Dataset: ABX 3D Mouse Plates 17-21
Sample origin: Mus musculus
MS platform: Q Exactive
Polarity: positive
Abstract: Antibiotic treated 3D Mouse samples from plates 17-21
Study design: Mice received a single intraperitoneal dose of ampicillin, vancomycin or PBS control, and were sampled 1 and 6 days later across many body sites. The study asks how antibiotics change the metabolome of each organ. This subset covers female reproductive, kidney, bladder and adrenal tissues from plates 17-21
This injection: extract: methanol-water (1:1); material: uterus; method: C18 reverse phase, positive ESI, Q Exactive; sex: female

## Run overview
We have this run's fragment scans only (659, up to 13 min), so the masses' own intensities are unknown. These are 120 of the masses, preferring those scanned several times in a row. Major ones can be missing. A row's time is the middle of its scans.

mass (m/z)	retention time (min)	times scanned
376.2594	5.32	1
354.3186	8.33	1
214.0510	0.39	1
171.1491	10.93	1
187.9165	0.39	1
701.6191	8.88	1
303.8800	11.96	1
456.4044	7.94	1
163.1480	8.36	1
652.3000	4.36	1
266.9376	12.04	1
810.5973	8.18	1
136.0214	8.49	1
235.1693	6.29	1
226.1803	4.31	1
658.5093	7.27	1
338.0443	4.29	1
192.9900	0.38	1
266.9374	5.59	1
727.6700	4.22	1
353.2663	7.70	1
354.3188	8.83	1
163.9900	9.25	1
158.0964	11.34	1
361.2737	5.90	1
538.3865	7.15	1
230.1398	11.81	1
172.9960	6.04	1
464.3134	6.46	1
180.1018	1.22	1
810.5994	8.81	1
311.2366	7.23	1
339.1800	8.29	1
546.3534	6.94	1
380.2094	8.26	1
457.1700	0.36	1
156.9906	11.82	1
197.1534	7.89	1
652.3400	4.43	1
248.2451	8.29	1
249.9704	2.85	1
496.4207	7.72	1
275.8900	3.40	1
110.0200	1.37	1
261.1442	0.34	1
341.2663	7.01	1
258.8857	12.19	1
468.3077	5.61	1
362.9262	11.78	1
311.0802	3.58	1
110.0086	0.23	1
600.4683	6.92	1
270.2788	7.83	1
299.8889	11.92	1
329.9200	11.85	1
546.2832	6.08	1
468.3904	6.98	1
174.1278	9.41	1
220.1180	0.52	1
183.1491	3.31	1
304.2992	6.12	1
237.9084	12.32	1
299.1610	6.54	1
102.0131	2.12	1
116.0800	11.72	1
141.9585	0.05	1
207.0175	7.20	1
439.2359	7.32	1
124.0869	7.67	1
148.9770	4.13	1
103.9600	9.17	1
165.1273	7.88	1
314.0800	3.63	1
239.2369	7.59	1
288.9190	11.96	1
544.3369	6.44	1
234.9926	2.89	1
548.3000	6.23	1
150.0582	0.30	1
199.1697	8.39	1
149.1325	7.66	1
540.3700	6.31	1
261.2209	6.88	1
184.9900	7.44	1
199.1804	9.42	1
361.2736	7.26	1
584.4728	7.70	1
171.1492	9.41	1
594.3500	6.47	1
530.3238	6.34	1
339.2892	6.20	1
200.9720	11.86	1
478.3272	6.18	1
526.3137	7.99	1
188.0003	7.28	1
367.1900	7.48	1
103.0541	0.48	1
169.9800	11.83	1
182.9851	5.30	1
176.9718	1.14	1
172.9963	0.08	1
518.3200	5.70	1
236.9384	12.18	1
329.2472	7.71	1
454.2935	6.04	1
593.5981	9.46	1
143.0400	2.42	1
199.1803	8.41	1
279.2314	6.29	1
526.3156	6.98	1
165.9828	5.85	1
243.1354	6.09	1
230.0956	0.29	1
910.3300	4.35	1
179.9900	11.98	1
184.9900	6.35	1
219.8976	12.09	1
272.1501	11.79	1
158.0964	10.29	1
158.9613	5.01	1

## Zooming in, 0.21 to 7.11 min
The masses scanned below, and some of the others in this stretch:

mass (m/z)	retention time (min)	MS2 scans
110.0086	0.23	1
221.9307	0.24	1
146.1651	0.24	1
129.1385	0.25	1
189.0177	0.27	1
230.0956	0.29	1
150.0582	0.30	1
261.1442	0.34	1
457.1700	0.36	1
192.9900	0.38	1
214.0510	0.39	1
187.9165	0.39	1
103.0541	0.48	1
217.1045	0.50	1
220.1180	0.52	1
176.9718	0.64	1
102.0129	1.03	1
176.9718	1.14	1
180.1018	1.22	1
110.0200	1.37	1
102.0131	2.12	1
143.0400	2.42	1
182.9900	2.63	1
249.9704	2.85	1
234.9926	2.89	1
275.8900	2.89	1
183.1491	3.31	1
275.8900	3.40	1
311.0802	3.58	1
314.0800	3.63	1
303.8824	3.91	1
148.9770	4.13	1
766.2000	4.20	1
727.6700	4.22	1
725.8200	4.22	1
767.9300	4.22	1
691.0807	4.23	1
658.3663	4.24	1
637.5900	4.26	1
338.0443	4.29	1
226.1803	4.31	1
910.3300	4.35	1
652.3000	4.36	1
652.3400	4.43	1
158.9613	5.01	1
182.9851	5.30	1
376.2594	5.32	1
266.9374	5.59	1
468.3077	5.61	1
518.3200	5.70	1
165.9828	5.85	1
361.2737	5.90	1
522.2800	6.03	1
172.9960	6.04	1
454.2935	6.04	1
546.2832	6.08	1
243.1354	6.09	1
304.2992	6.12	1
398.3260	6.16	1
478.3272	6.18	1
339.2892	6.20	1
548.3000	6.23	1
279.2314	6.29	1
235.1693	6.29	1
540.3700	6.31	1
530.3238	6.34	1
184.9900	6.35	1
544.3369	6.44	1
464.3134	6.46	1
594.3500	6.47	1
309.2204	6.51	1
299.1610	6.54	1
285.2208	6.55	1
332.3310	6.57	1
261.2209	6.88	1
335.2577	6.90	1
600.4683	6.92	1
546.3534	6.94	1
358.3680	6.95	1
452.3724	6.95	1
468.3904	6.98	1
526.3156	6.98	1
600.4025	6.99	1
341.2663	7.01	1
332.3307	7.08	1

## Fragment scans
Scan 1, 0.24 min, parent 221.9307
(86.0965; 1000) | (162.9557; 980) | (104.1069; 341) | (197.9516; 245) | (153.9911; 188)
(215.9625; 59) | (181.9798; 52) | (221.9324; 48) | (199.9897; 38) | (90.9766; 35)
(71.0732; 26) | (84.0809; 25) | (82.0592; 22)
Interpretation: Likely inorganic or metal-containing ion. Estimated probability 0.80.

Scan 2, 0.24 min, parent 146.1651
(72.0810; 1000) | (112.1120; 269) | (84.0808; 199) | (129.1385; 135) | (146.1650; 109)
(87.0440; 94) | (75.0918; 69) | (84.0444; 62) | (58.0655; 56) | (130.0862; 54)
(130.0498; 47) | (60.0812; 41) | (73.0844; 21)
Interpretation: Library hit: spermidine; C7H19N3; [M+H]+; NCCCCNCCCN. Class: Organic nitrogen compounds > Organonitrogen compounds.
Peak formulas, by exact mass: 58.0655: C3H8N+ loss of C4H12N2; 72.0810: C4H10N+ (*CCCCN); 75.0918: C3H11N2+ loss of C4H9N; 129.1385: C7H17N2+ loss of NH3; 146.1650: C7H20N3+ (precursor)

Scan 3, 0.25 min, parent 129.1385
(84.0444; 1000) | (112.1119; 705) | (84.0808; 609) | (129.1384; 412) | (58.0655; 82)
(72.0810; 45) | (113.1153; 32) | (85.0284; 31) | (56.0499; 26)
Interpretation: Comes out with scan 2, and together they fit one molecule, C7H19N3, as [M+H]+ there and [M+H-NH3]+ here. That would make the ion C7H17N2+.
Peak formulas, by exact mass: 58.0655: C3H8N+ loss of C4H9N; 72.0810: C4H10N+ loss of C3H7N; 84.0808: C5H10N+ loss of C2H7N; 112.1119: C7H14N+ loss of NH3; 129.1384: C7H17N2+ (precursor)

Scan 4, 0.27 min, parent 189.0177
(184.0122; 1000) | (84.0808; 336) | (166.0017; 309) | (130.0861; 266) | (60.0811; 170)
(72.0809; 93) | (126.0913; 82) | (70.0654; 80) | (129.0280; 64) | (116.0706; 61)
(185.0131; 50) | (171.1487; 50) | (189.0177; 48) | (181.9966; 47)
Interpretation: No formula scored well. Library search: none.

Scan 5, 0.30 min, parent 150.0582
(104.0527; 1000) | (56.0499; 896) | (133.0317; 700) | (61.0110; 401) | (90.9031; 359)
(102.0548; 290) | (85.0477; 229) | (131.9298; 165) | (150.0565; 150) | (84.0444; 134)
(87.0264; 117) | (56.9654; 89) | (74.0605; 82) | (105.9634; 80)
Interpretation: [M+H]+ of C5H11NO2S. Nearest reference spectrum Methionine, CSCCC(N)C(=O)O; the fit is partial, so an isomer is as likely. (Organic acids and derivatives / Carboxylic acids and derivatives).
Peak formulas, by exact mass: 56.0499: C3H6N+ loss of C2H6O2S; 61.0110: C2H5S+ loss of C3H7NO2; 74.0605: C3H8NO+ loss of C2H4OS; 84.0444: C4H6NO+; 87.0264: C4H7S+ loss of CH5NO2; 102.0548: C4H8NO2+ loss of CH4S; 104.0527: C4H10NS+ loss of CH2O2; 133.0317: C5H9O2S+ loss of NH3; 150.0565: C5H12NO2S+ (precursor)

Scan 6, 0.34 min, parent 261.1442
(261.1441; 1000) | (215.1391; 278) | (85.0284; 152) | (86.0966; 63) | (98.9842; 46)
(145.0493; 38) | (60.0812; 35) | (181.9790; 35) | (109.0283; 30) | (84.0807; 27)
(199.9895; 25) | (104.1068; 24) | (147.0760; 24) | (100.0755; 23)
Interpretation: Ion formula C11H21N2O5+; adduct and structure open. Estimated probability 1.00.
Peak formulas, by exact mass: 60.0812: C3H10N+; 84.0807: C5H10N+; 85.0284: C4H5O2+; 86.0966: C5H12N+; 100.0755: C5H10NO+; 104.1068: C5H14NO+; 109.0283: C6H5O2+; 145.0493: C6H9O4+; 147.0760: C5H11N2O3+; 215.1391: C10H19N2O3+ loss of CH2O2; 261.1441: C11H21N2O5+ (precursor)

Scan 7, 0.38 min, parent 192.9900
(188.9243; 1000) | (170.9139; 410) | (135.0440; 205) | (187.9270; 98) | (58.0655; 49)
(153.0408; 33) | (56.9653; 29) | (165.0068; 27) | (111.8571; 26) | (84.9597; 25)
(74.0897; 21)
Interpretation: Likely inorganic or metal-containing ion. Estimated probability 0.65.

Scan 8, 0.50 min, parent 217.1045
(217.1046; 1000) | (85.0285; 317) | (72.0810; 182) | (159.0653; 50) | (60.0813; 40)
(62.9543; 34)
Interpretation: Small ions: 159.0653 C7H11O4+, 72.0810 C4H10N+, 60.0813 C3H10N+. No formula scored well. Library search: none.

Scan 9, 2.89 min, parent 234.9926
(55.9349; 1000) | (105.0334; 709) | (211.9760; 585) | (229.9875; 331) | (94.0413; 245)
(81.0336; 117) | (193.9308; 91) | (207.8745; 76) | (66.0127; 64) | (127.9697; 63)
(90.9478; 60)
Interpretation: Likely inorganic or metal-containing ion. Estimated probability 0.80.

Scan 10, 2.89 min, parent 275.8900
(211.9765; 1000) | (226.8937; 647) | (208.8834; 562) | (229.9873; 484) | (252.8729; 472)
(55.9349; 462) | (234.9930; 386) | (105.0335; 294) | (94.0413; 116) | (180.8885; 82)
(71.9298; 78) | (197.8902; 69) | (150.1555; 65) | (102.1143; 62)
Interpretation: Likely inorganic or metal-containing ion. Estimated probability 0.65.

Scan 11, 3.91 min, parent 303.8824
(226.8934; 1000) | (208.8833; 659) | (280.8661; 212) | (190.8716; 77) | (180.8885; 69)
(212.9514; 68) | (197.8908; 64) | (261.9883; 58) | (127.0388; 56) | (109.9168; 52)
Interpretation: Likely inorganic or metal-containing ion. Estimated probability 0.80.

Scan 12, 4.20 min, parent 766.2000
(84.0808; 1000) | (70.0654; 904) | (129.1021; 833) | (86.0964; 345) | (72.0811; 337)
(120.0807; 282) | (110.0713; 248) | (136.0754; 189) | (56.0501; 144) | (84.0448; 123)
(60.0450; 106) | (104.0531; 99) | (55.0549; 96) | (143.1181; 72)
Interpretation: Small ions: 143.1181 C7H15N2O+, 136.0754 C8H10NO+, 129.1021 C6H13N2O+, 120.0807 C8H10N+, 110.0713 C5H8N3+, 86.0964 C5H12N+, 84.0808 C5H10N+, 84.0448 C4H6NO+, 72.0811 C4H10N+, 70.0654 C4H8N+. Commonly read as 136.0754 (tyrosine immonium), 120.0807 (phenylalanine immonium), 110.0713 (histidine immonium), though other structures fit. No formula scored well. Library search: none.

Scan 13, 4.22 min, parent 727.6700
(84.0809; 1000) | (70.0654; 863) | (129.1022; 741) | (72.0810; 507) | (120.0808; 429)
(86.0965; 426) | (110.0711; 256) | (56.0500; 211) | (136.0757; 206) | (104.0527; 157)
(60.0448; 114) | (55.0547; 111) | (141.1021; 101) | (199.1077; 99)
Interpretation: Candidate ion formulas, none certain: C47H87N2O3+, score 0.73. The first would be C47H86N2O3 as [M+H]+. Assuming C47H87N2O3+: fragment formulas: 199.1077 C9H15N2O3+, 141.1021 C7H13N2O+, 136.0757 C8H10NO+, 129.1022 C6H13N2O+, 120.0808 C8H10N+, 86.0965 C5H12N+, 84.0809 C5H10N+, 72.0810 C4H10N+, 70.0654 C4H8N+, 60.0448 C2H6NO+, 56.0500 C3H6N+, 55.0547 C4H7+. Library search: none.

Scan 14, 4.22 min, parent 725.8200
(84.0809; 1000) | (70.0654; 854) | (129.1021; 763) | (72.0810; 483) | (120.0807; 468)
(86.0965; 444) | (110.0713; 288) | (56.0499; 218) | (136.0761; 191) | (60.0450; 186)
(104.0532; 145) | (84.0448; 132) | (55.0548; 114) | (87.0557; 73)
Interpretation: Small ions: 136.0761 C8H10NO+, 129.1021 C6H13N2O+, 120.0807 C8H10N+, 110.0713 C5H8N3+, 87.0557 C3H7N2O+, 86.0965 C5H12N+, 84.0809 C5H10N+, 84.0448 C4H6NO+, 72.0810 C4H10N+, 70.0654 C4H8N+, 56.0499 C3H6N+. Commonly read as 136.0761 (tyrosine immonium), 120.0807 (phenylalanine immonium), 110.0713 (histidine immonium), though other structures fit. No formula scored well. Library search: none.

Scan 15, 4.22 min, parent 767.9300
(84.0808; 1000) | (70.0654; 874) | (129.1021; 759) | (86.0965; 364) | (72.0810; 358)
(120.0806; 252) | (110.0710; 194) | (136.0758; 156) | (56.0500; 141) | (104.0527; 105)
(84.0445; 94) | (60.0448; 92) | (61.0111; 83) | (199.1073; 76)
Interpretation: Small ions: 136.0758 C8H10NO+, 129.1021 C6H13N2O+, 120.0806 C8H10N+, 110.0710 C5H8N3+, 86.0965 C5H12N+, 84.0808 C5H10N+, 84.0445 C4H6NO+, 72.0810 C4H10N+, 70.0654 C4H8N+, 60.0448 C2H6NO+, 56.0500 C3H6N+. Commonly read as 136.0758 (tyrosine immonium), 120.0806 (phenylalanine immonium), 110.0710 (histidine immonium), though other structures fit. No formula scored well. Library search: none.

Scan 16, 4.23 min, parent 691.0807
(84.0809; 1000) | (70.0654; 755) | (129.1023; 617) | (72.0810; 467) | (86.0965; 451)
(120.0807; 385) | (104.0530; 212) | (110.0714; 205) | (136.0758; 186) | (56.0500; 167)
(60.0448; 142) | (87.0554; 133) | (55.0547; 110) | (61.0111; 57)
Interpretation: Small ions: 136.0758 C8H10NO+, 129.1023 C6H13N2O+, 120.0807 C8H10N+, 110.0714 C5H8N3+, 87.0554 C3H7N2O+, 86.0965 C5H12N+, 84.0809 C5H10N+, 72.0810 C4H10N+, 70.0654 C4H8N+, 60.0448 C2H6NO+, 55.0547 C4H7+. Commonly read as 136.0758 (tyrosine immonium), 120.0807 (phenylalanine immonium), 110.0714 (histidine immonium), though other structures fit. No formula scored well. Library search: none.

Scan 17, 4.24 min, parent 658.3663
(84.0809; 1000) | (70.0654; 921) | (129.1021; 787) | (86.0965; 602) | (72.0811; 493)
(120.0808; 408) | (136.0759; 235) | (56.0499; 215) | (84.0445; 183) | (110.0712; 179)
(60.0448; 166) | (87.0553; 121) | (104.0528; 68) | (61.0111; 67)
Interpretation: Small ions: 136.0759 C8H10NO+, 129.1021 C6H13N2O+, 120.0808 C8H10N+, 110.0712 C5H8N3+, 87.0553 C3H7N2O+, 86.0965 C5H12N+, 84.0809 C5H10N+, 84.0445 C4H6NO+, 72.0811 C4H10N+, 70.0654 C4H8N+, 60.0448 C2H6NO+, 56.0499 C3H6N+. Commonly read as 136.0759 (tyrosine immonium), 120.0808 (phenylalanine immonium), 110.0712 (histidine immonium), though other structures fit. Candidate ion formulas, none certain: C30H52N5O11+, score 0.09. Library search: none.

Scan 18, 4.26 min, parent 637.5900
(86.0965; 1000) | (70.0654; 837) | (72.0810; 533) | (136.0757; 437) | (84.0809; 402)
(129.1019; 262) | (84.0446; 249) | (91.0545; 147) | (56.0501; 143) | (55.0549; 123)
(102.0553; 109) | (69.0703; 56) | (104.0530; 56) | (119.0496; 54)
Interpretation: Small ions: 136.0757 C8H10NO+, 129.1019 C6H13N2O+, 102.0553 C4H8NO2+, 91.0545 C7H7+, 86.0965 C5H12N+, 84.0809 C5H10N+, 84.0446 C4H6NO+, 72.0810 C4H10N+, 70.0654 C4H8N+, 69.0703 C5H9+. Commonly read as 136.0757 (tyrosine immonium), 86.0965 (leucine or isoleucine immonium), 84.0809 (lysine or pipecolate immonium), though other structures fit. No formula scored well. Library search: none.

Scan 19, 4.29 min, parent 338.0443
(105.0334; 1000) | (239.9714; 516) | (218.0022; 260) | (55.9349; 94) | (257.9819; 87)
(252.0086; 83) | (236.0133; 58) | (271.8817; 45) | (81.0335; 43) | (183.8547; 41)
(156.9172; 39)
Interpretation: Candidate ion formulas, none certain: C13H12N3O6S+, score 0.65. The first would be C13H11N3O6S as [M+H]+. Assuming C13H12N3O6S+: peaks explained: 257.9819 C7H4N3O6S+, 105.0334 C7H5O+, 81.0335 C5H5O+. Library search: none.

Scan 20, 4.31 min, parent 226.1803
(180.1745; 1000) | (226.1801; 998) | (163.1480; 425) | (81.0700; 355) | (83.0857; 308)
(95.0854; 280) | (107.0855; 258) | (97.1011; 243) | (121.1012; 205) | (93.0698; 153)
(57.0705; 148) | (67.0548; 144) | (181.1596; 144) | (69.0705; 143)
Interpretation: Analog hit: FA 13:1;O2 | [M+H-H2O]+ | delta -0.9840 | +HN -O. Ion formula C13H24NO2+. Probably O replaced by NH (such as acid to amide); the site is not known. Treat the relationship as a lead only.
Peak formulas, by exact mass: 57.0705: C4H9+; 67.0548: C5H7+; 69.0705: C5H9+; 81.0700: C6H9+; 83.0857: C6H11+; 93.0698: C7H9+; 95.0854: C7H11+; 97.1011: C7H13+; 107.0855: C8H11+; 121.1012: C9H13+; 163.1480: C12H19+ loss of CH5NO2; 180.1745: C12H22N+ loss of CH2O2; 181.1596: C12H21O+ loss of CH3NO; 226.1801: C13H24NO2+ (precursor)

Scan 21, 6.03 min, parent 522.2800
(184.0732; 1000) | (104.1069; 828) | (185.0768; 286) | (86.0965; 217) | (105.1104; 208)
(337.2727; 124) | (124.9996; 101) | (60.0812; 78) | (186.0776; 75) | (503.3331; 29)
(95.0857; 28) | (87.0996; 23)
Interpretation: Ion formula C22H46NNaO9P+; adduct and structure open. Another ion of the same compound would help confirm this. Estimated probability 0.93.
Peak formulas, by exact mass: 60.0812: C3H10N+; 86.0965: C5H12N+; 104.1069: C5H14NO+; 337.2727: C21H37O3+

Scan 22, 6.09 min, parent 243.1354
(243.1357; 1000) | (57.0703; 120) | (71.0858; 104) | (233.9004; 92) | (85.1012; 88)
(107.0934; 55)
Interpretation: Ion formula C14H20NaO2+; adduct and structure open. Another ion of the same compound would help confirm this. Estimated probability 0.97.
Peak formulas, by exact mass: 57.0703: C4H9+; 71.0858: C5H11+; 85.1012: C6H13+; 243.1357: C14H20NaO2+ (precursor)

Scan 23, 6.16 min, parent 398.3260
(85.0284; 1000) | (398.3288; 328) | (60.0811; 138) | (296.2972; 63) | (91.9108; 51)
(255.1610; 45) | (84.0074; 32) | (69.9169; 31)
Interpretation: Ion formula C23H44NO4+; adduct and structure open. Estimated probability 1.00. Likely class: Fatty Acyls.
Peak formulas, by exact mass: 60.0811: C3H10N+; 85.0284: C4H5O2+; 398.3288: C23H44NO4+ (precursor)

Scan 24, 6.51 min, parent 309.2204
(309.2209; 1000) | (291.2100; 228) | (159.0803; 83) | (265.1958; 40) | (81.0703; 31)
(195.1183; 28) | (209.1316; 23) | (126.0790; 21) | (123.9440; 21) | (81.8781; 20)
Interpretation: The ion is best explained as C22H29O+.
Peak formulas, by exact mass: 81.0703: C6H9+; 159.0803: C11H11O+; 209.1316: C16H17+; 265.1958: C20H25+ loss of C2H4O; 291.2100: C22H27+ loss of H2O; 309.2209: C22H29O+ (precursor)

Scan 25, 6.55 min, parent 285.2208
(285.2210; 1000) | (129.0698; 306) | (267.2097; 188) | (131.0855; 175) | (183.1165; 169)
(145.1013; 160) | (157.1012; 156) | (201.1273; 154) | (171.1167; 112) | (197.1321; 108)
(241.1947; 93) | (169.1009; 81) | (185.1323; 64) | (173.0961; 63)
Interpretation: Ion formula C20H29O+; adduct and structure open. Estimated probability 1.00.
Peak formulas, by exact mass: 129.0698: C10H9+; 131.0855: C10H11+; 145.1013: C11H13+; 157.1012: C12H13+; 169.1009: C13H13+; 171.1167: C13H15+; 173.0961: C12H13O+; 183.1165: C14H15+; 185.1323: C14H17+; 197.1321: C15H17+ loss of C5H12O; 201.1273: C14H17O+ loss of C6H12; 241.1947: C18H25+ loss of C2H4O; 267.2097: C20H27+ loss of H2O; 285.2210: C20H29O+ (precursor)

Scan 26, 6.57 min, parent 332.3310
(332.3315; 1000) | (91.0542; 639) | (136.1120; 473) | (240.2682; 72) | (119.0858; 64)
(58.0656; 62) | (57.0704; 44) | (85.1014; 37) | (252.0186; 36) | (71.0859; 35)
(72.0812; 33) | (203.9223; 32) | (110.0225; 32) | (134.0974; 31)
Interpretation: Ion formula C23H42N+; adduct and structure open. Estimated probability 1.00. Likely class: Benzene and substituted derivatives.
Peak formulas, by exact mass: 57.0704: C4H9+; 58.0656: C3H8N+; 71.0859: C5H11+; 72.0812: C4H10N+; 85.1014: C6H13+; 91.0542: C7H7+; 119.0858: C9H11+; 136.1120: C9H14N+; 240.2682: C16H34N+ loss of C7H8; 332.3315: C23H42N+ (precursor)

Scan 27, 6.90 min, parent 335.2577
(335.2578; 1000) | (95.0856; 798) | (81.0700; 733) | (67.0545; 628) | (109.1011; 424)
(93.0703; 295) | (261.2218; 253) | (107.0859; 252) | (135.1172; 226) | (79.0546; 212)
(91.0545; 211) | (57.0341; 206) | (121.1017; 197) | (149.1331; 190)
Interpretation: A weak lead: MG 18:3, C21H36O4, [M+H-H2O]+. Estimated probability 0.68.
Peak formulas, by exact mass: 57.0341: C3H5O+; 67.0545: C5H7+; 79.0546: C6H7+; 81.0700: C6H9+; 91.0545: C7H7+; 93.0703: C7H9+; 95.0856: C7H11+; 107.0859: C8H11+; 109.1011: C8H13+; 121.1017: C9H13+; 135.1172: C10H15+; 149.1331: C11H17+; 261.2218: C18H29O+ loss of C3H6O2; 335.2578: C21H35O3+ (precursor)

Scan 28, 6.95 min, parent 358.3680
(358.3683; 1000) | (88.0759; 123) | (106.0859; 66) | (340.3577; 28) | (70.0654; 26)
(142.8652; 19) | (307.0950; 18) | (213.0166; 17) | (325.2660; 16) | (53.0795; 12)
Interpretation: Ion formula C22H48NO2+; adduct and structure open. Estimated probability 1.00.
Peak formulas, by exact mass: 340.3577: C22H46NO+ loss of H2O; 358.3683: C22H48NO2+ (precursor)

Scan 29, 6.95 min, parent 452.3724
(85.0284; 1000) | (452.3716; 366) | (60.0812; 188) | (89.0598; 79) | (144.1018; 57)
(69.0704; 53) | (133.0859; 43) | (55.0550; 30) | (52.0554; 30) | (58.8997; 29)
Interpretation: Ion formula C27H50NO4+; adduct and structure open. Estimated probability 1.00. Likely class: Fatty Acyls.
Peak formulas, by exact mass: 60.0812: C3H10N+; 69.0704: C5H9+; 85.0284: C4H5O2+; 144.1018: C7H14NO2+; 452.3716: C27H50NO4+ (precursor)

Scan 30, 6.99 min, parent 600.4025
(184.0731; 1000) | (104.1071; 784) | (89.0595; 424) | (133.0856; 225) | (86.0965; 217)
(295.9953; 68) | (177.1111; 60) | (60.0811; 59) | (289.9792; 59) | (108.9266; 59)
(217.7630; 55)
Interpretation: LPC 24:4, C32H58NO7P, [M+H]+; lysophosphatidylcholine by its class-specific fragments.
Peak formulas, by exact mass: 60.0811: C3H10N+; 86.0965: C5H12N+; 104.1071: C5H14NO+; 184.0731: C5H15NO4P+

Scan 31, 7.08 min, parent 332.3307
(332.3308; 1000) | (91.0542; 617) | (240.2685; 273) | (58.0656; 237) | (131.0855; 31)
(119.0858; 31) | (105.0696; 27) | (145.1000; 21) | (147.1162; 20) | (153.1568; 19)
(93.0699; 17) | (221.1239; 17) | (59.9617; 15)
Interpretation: Ion formula C23H42N+; adduct and structure open. Estimated probability 1.00. Likely class: Benzene and substituted derivatives.
Peak formulas, by exact mass: 58.0656: C3H8N+; 91.0542: C7H7+; 105.0696: C8H9+; 119.0858: C9H11+; 131.0855: C10H11+; 240.2685: C16H34N+ loss of C7H8; 332.3308: C23H42N+ (precursor)

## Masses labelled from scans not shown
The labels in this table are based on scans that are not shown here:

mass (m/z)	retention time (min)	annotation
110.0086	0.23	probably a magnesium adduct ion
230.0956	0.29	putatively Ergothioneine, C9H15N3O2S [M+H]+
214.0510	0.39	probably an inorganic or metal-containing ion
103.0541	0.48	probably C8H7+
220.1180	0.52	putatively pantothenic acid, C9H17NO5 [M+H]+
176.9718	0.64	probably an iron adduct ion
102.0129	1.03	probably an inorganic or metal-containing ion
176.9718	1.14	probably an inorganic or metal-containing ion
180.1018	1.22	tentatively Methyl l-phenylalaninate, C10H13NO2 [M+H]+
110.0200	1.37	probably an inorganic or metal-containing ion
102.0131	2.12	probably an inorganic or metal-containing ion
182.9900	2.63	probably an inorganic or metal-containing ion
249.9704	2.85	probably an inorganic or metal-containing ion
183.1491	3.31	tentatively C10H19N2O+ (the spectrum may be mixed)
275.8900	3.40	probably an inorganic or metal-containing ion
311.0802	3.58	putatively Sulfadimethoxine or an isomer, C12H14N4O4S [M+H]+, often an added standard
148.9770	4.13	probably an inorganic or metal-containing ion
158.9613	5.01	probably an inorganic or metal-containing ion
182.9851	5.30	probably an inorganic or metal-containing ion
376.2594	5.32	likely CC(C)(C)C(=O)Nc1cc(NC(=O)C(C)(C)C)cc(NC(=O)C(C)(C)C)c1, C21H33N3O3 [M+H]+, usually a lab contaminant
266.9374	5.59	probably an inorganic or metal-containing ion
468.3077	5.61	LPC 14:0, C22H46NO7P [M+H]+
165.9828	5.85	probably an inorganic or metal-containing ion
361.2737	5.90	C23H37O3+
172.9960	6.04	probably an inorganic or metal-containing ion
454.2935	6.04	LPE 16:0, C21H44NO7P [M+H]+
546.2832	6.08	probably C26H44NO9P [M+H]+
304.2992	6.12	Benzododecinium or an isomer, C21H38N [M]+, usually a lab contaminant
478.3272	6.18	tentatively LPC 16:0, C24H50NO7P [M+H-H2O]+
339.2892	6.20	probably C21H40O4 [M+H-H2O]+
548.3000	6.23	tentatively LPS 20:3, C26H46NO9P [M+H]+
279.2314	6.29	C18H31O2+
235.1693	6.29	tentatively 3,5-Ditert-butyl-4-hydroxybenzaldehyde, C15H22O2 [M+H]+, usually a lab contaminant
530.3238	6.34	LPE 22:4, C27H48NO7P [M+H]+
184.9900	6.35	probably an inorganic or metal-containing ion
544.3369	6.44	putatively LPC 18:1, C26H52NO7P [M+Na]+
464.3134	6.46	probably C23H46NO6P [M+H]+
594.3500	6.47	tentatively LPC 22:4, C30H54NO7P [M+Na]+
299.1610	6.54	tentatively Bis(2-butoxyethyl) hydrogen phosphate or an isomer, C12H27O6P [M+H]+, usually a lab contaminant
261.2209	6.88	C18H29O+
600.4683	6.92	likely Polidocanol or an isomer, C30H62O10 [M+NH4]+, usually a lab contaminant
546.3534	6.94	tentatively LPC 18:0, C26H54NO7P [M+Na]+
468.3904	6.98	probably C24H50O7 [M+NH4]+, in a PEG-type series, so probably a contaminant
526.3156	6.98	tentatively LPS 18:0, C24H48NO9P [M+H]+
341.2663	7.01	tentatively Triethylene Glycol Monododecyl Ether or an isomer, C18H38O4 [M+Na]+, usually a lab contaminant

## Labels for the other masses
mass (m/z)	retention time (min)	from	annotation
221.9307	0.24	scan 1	probably an inorganic or metal-containing ion
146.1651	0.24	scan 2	putatively spermidine, C7H19N3 [M+H]+
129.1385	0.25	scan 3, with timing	probably [M+H-NH3]+ of the molecule that gives 146.1651 (putatively spermidine)
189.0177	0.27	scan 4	unknown
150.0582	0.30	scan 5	tentatively Methionine or an isomer, C5H11NO2S [M+H]+
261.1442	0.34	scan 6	C11H21N2O5+
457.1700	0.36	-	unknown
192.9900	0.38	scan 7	probably an inorganic or metal-containing ion
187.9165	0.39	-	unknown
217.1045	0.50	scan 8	unknown
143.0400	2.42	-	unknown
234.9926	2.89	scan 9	probably an inorganic or metal-containing ion
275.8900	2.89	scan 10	probably an inorganic or metal-containing ion
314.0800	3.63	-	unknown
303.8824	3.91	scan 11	probably an inorganic or metal-containing ion
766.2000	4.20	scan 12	unknown
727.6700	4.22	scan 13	unknown
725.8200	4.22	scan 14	unknown
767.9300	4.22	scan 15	unknown
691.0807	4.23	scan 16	unknown
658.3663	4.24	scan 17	unknown
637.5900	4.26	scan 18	unknown
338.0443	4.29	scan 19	unknown
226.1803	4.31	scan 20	C13H24NO2+
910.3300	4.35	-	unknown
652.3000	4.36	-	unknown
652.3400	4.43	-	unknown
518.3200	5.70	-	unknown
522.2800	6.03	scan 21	probably C22H46NNaO9P+
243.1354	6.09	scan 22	probably C14H20NaO2+
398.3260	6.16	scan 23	C23H44NO4+
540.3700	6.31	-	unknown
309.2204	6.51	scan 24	C22H29O+
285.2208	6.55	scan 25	C20H29O+
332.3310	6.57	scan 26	C23H42N+
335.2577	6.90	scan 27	tentatively MG 18:3, C21H36O4 [M+H-H2O]+
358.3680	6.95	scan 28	C22H48NO2+
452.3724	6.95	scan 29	C27H50NO4+
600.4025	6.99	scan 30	LPC 24:4, C32H58NO7P [M+H]+
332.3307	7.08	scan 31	C23H42N+

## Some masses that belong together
- At 0.24 min, 2 masses probably come from one molecule, putatively spermidine (C7H19N3): 146.1651 [M+H]+ and 129.1385 [M+H-NH3]+.